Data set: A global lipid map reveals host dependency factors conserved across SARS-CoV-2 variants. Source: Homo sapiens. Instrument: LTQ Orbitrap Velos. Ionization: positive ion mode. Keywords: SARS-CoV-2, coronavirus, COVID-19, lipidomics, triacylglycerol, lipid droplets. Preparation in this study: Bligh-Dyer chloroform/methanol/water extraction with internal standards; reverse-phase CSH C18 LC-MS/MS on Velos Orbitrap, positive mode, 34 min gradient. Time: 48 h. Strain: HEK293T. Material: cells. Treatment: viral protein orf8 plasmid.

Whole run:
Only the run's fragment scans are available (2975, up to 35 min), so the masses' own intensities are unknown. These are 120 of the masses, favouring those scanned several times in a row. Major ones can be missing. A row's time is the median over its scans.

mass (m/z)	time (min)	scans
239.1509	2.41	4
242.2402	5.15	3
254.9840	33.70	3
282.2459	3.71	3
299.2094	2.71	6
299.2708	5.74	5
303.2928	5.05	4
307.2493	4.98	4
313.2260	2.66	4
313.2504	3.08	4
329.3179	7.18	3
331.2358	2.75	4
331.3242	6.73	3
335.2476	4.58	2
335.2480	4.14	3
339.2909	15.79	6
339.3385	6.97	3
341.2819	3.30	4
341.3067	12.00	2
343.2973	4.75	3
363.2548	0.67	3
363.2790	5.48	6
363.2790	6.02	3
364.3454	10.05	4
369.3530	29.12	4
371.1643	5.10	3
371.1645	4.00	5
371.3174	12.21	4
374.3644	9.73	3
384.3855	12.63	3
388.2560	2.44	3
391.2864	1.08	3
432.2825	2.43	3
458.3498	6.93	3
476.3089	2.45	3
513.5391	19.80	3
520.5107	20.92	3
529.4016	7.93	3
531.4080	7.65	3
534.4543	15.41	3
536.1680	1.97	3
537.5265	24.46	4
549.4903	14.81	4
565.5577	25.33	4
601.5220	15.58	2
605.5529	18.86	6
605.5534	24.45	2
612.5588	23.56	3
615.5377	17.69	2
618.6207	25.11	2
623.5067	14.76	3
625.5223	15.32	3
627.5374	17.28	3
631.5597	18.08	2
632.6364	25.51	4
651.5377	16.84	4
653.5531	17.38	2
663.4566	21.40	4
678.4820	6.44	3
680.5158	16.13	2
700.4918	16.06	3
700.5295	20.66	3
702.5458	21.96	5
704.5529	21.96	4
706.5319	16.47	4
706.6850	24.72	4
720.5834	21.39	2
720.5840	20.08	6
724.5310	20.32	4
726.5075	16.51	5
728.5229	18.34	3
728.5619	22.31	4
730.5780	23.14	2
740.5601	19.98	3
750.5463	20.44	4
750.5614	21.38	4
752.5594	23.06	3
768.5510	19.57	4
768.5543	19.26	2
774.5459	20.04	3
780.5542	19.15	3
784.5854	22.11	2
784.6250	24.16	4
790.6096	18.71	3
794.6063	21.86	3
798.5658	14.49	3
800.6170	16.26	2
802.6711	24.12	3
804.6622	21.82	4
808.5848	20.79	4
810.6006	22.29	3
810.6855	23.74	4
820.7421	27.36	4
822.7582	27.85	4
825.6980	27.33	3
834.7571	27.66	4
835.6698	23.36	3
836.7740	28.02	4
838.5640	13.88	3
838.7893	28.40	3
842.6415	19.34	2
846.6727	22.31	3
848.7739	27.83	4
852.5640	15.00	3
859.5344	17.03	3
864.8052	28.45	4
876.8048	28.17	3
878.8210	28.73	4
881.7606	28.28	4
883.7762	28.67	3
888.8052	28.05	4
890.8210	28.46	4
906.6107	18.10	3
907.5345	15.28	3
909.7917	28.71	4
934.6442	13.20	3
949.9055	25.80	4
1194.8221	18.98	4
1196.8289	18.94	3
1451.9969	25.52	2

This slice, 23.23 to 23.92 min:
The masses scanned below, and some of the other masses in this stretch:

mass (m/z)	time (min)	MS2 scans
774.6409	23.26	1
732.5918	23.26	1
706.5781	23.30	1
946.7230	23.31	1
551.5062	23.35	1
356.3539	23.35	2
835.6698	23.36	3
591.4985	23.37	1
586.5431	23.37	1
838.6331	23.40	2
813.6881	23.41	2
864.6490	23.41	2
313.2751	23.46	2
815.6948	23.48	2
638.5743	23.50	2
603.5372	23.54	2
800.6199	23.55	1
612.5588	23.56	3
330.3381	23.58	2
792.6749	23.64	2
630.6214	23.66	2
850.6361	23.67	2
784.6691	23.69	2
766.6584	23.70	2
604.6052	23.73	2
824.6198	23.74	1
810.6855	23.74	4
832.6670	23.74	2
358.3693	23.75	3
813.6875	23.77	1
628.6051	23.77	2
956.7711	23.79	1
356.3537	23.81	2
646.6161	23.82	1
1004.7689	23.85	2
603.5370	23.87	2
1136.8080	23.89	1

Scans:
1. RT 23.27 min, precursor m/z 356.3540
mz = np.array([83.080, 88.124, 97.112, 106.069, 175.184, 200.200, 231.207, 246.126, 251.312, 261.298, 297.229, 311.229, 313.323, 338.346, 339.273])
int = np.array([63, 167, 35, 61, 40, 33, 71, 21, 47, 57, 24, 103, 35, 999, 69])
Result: Tentative composition C22H46NO2+.

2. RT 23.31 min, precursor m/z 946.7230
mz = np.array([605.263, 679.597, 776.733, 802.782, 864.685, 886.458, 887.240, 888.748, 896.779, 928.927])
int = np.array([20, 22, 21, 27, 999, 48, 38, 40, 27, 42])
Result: Tentative composition C52H100NO13+. This scan alone may not settle the call.

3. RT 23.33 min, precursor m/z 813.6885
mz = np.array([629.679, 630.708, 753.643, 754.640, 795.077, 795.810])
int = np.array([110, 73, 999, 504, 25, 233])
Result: Probably SM 42:2;O2, C47H93N2O6P, as [M+H]+. This scan alone may not settle the call.

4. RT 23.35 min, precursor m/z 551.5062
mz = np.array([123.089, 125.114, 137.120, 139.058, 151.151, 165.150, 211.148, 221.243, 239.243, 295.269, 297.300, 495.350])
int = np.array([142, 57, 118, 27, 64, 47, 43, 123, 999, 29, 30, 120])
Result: Tentative composition C35H67O4+. Much of the strong signal is not assigned to this ion.

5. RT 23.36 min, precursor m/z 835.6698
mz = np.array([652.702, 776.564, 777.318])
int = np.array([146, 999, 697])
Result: Appears at about the same time as scan 3, and the two masses fit one molecule, C47H93N2O6P, as [M+H]+ there and [M+Na]+ here. So this ion is probably C47H93N2NaO6P+.

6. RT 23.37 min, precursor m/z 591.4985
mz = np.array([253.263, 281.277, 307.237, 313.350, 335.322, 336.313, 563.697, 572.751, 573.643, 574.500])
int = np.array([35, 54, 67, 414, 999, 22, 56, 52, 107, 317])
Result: Tentative composition C35H68NaO5+. This ion alone may not settle the call.

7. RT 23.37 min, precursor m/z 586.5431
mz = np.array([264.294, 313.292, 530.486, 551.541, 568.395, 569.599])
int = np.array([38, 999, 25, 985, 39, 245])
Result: Tentative composition C35H72NO5+. Much of the strong signal is not assigned to this ion.

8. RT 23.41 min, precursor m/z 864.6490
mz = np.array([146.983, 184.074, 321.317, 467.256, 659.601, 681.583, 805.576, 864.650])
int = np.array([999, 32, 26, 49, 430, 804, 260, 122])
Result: Likely formula C48H92NO8P ([M+Na]+, ion C48H92NNaO8P+). Likely class: Glycerophospholipids.
Fragment ions: 864.650: precursor | 805.576: C45H83NaO8P+ loss of C3H9N | 659.601: C43H79O4+ | 467.256: C23H41NaO6P+ | 146.983: C2H5NaO4P+

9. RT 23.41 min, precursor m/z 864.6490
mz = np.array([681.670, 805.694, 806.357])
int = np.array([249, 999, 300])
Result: Tentative composition C48H92NNaO8P+. This scan alone may not settle the call. Much of the strong signal is not assigned to this ion.

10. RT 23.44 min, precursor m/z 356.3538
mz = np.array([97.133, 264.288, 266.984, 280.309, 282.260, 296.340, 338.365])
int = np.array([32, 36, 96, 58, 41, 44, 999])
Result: The ion is C22H46NO2+. Much of the strong signal is not assigned to this ion.

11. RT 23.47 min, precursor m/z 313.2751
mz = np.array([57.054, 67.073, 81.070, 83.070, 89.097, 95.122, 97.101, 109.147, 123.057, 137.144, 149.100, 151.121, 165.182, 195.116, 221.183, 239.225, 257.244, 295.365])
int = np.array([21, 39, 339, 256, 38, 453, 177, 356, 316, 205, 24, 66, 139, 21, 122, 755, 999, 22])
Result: Tentative composition C19H37O3+. Much of the strong signal is not assigned to this ion.

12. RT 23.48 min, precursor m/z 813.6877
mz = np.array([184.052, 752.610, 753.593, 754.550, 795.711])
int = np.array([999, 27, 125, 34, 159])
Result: Tentatively the lipid SM 42:2;O2 (C47H93N2O6P, [M+H]+).
Fragment ions: 184.052: C12H8O2+•

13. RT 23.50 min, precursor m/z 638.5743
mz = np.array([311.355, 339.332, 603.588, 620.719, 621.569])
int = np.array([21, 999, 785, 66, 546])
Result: Reads as inorganic or metal-containing ion.

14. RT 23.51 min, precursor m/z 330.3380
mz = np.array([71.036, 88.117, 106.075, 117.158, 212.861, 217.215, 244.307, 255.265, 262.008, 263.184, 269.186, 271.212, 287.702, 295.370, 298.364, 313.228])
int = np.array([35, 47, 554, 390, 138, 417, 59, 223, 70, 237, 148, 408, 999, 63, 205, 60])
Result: Tentative composition C20H44NO2+. Much of the strong signal is not assigned to this ion.

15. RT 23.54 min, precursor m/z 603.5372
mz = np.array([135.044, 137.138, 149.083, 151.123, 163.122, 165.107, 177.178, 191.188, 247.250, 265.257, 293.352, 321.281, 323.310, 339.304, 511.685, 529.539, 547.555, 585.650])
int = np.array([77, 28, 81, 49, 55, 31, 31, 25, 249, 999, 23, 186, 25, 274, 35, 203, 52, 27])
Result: The ion is C39H71O4+. Much of the strong signal is not assigned to this ion.

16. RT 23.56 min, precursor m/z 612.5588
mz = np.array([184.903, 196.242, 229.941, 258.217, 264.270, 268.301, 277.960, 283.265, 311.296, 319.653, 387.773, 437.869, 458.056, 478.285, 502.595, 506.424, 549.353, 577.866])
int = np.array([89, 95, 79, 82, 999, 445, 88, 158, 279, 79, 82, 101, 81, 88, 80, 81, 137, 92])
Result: The ion is C37H74NO5+. This scan alone may not settle the call.
Fragment ions: 311.296: C20H39O2+ | 283.265: C18H35O2+ | 268.301: C18H38N+ | 264.270: C18H34N+

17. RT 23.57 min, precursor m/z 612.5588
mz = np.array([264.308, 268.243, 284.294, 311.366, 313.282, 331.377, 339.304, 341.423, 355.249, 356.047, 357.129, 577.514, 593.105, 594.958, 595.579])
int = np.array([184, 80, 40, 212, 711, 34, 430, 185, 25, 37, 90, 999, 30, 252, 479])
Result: The ion is C37H74NO5+. Much of the strong signal is not assigned to this ion.

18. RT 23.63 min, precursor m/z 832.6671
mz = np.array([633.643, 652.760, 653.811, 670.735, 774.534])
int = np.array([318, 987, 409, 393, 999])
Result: Tentative composition C48H91NNaO8+. This ion alone may not settle the call.

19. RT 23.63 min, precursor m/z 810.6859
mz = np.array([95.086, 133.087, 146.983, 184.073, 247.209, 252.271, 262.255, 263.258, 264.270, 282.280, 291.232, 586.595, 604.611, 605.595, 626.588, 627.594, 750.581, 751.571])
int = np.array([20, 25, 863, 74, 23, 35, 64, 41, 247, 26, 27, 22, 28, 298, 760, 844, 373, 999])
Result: Tentative composition C48H92NO8+.

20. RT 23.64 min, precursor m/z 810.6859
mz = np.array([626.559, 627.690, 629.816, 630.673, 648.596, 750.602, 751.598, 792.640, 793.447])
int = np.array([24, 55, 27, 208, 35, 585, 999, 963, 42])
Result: Tentative composition C48H92NO8+. This scan alone may not settle the call.

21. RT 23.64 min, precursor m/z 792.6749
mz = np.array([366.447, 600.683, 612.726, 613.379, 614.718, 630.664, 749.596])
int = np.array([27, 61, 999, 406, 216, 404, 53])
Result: The ion is C48H90NO7+. This scan alone may not settle the call. Much of the strong signal is not assigned to this ion.

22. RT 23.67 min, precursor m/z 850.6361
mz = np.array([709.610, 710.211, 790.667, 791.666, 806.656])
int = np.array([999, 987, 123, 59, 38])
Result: Tentative composition C49H89NO8P+. Much of the strong signal is not assigned to this ion.

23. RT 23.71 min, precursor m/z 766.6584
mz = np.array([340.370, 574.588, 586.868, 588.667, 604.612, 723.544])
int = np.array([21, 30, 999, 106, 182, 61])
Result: The ion is C46H88NO7+. This scan alone may not settle the call. Much of the strong signal is not assigned to this ion.

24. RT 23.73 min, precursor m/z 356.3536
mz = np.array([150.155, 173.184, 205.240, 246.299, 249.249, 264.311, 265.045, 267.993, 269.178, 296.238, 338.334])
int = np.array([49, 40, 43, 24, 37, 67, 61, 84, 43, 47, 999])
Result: The ion is C22H46NO2+. Much of the strong signal is not assigned to this ion.

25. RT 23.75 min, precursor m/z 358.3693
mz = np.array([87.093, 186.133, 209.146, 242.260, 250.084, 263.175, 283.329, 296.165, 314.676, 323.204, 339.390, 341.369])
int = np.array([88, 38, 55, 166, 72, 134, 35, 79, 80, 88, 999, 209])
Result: Tentative composition C22H48NO2+. Much of the strong signal is not assigned to this ion.

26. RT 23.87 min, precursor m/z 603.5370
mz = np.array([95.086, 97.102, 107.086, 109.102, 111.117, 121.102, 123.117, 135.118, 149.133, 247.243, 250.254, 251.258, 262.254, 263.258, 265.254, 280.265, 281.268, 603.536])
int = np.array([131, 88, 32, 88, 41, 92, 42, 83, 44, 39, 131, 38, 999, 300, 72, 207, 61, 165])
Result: The ion is C39H71O4+. This scan alone may not settle the call. Much of the strong signal is not assigned to this ion.

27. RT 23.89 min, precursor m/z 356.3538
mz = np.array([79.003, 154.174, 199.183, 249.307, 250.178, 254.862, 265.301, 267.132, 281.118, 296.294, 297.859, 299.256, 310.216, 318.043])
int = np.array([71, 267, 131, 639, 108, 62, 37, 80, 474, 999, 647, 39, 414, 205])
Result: The ion is C22H46NO2+. Much of the strong signal is not assigned to this ion.

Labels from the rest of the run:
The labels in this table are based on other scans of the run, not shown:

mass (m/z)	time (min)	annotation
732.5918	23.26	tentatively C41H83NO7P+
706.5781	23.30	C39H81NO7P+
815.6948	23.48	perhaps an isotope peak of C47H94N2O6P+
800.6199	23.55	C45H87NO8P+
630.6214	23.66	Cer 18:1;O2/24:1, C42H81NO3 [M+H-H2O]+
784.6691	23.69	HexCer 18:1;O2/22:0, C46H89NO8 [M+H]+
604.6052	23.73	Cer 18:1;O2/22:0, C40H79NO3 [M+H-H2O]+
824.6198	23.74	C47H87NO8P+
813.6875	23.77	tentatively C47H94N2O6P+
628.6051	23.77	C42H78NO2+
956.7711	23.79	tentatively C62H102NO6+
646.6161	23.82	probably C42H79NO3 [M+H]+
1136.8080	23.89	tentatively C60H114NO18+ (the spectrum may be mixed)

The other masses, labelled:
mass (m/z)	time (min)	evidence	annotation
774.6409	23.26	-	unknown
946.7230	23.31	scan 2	tentatively C52H100NO13+
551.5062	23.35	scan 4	tentatively C35H67O4+ (the spectrum may be mixed)
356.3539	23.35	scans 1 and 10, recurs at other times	tentatively C22H46NO2+ (perhaps background, or a peak's tail)
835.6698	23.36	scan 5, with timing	probably [M+Na]+ of the molecule that gives 813.6881 (likely SM 42:2;O2)
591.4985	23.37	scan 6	tentatively C35H68NaO5+
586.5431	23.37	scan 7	tentatively C35H72NO5+ (the spectrum may be mixed)
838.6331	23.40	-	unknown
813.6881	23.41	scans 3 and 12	likely SM 42:2;O2, C47H93N2O6P [M+H]+
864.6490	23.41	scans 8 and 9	probably C48H92NO8P [M+Na]+
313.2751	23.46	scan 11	tentatively C19H37O3+ (the spectrum may be mixed)
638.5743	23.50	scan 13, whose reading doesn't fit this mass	unknown
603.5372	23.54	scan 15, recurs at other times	probably C39H71O4+ (the spectrum may be mixed) (perhaps background, or a peak's tail)
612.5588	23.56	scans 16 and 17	probably C37H74NO5+
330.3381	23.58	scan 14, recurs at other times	tentatively C20H44NO2+ (the spectrum may be mixed) (perhaps background, or a peak's tail)
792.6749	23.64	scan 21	probably C48H90NO7+ (the spectrum may be mixed)
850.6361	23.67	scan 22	tentatively C49H89NO8P+ (the spectrum may be mixed)
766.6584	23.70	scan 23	probably C46H88NO7+ (the spectrum may be mixed)
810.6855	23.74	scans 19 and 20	tentatively C48H92NO8+
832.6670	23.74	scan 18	tentatively C48H91NNaO8+
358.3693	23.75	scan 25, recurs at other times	tentatively C22H48NO2+ (the spectrum may be mixed) (perhaps background, or a peak's tail)
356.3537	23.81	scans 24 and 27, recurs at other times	probably C22H46NO2+ (the spectrum may be mixed) (perhaps background, or a peak's tail)
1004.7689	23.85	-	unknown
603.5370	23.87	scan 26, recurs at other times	probably C39H71O4+ (the spectrum may be mixed) (perhaps background, or a peak's tail)

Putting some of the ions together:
- At 23.41 min, 2 masses probably come from one molecule, likely SM 42:2;O2 (C47H93N2O6P): 813.6881 [M+H]+ and 835.6698 [M+Na]+.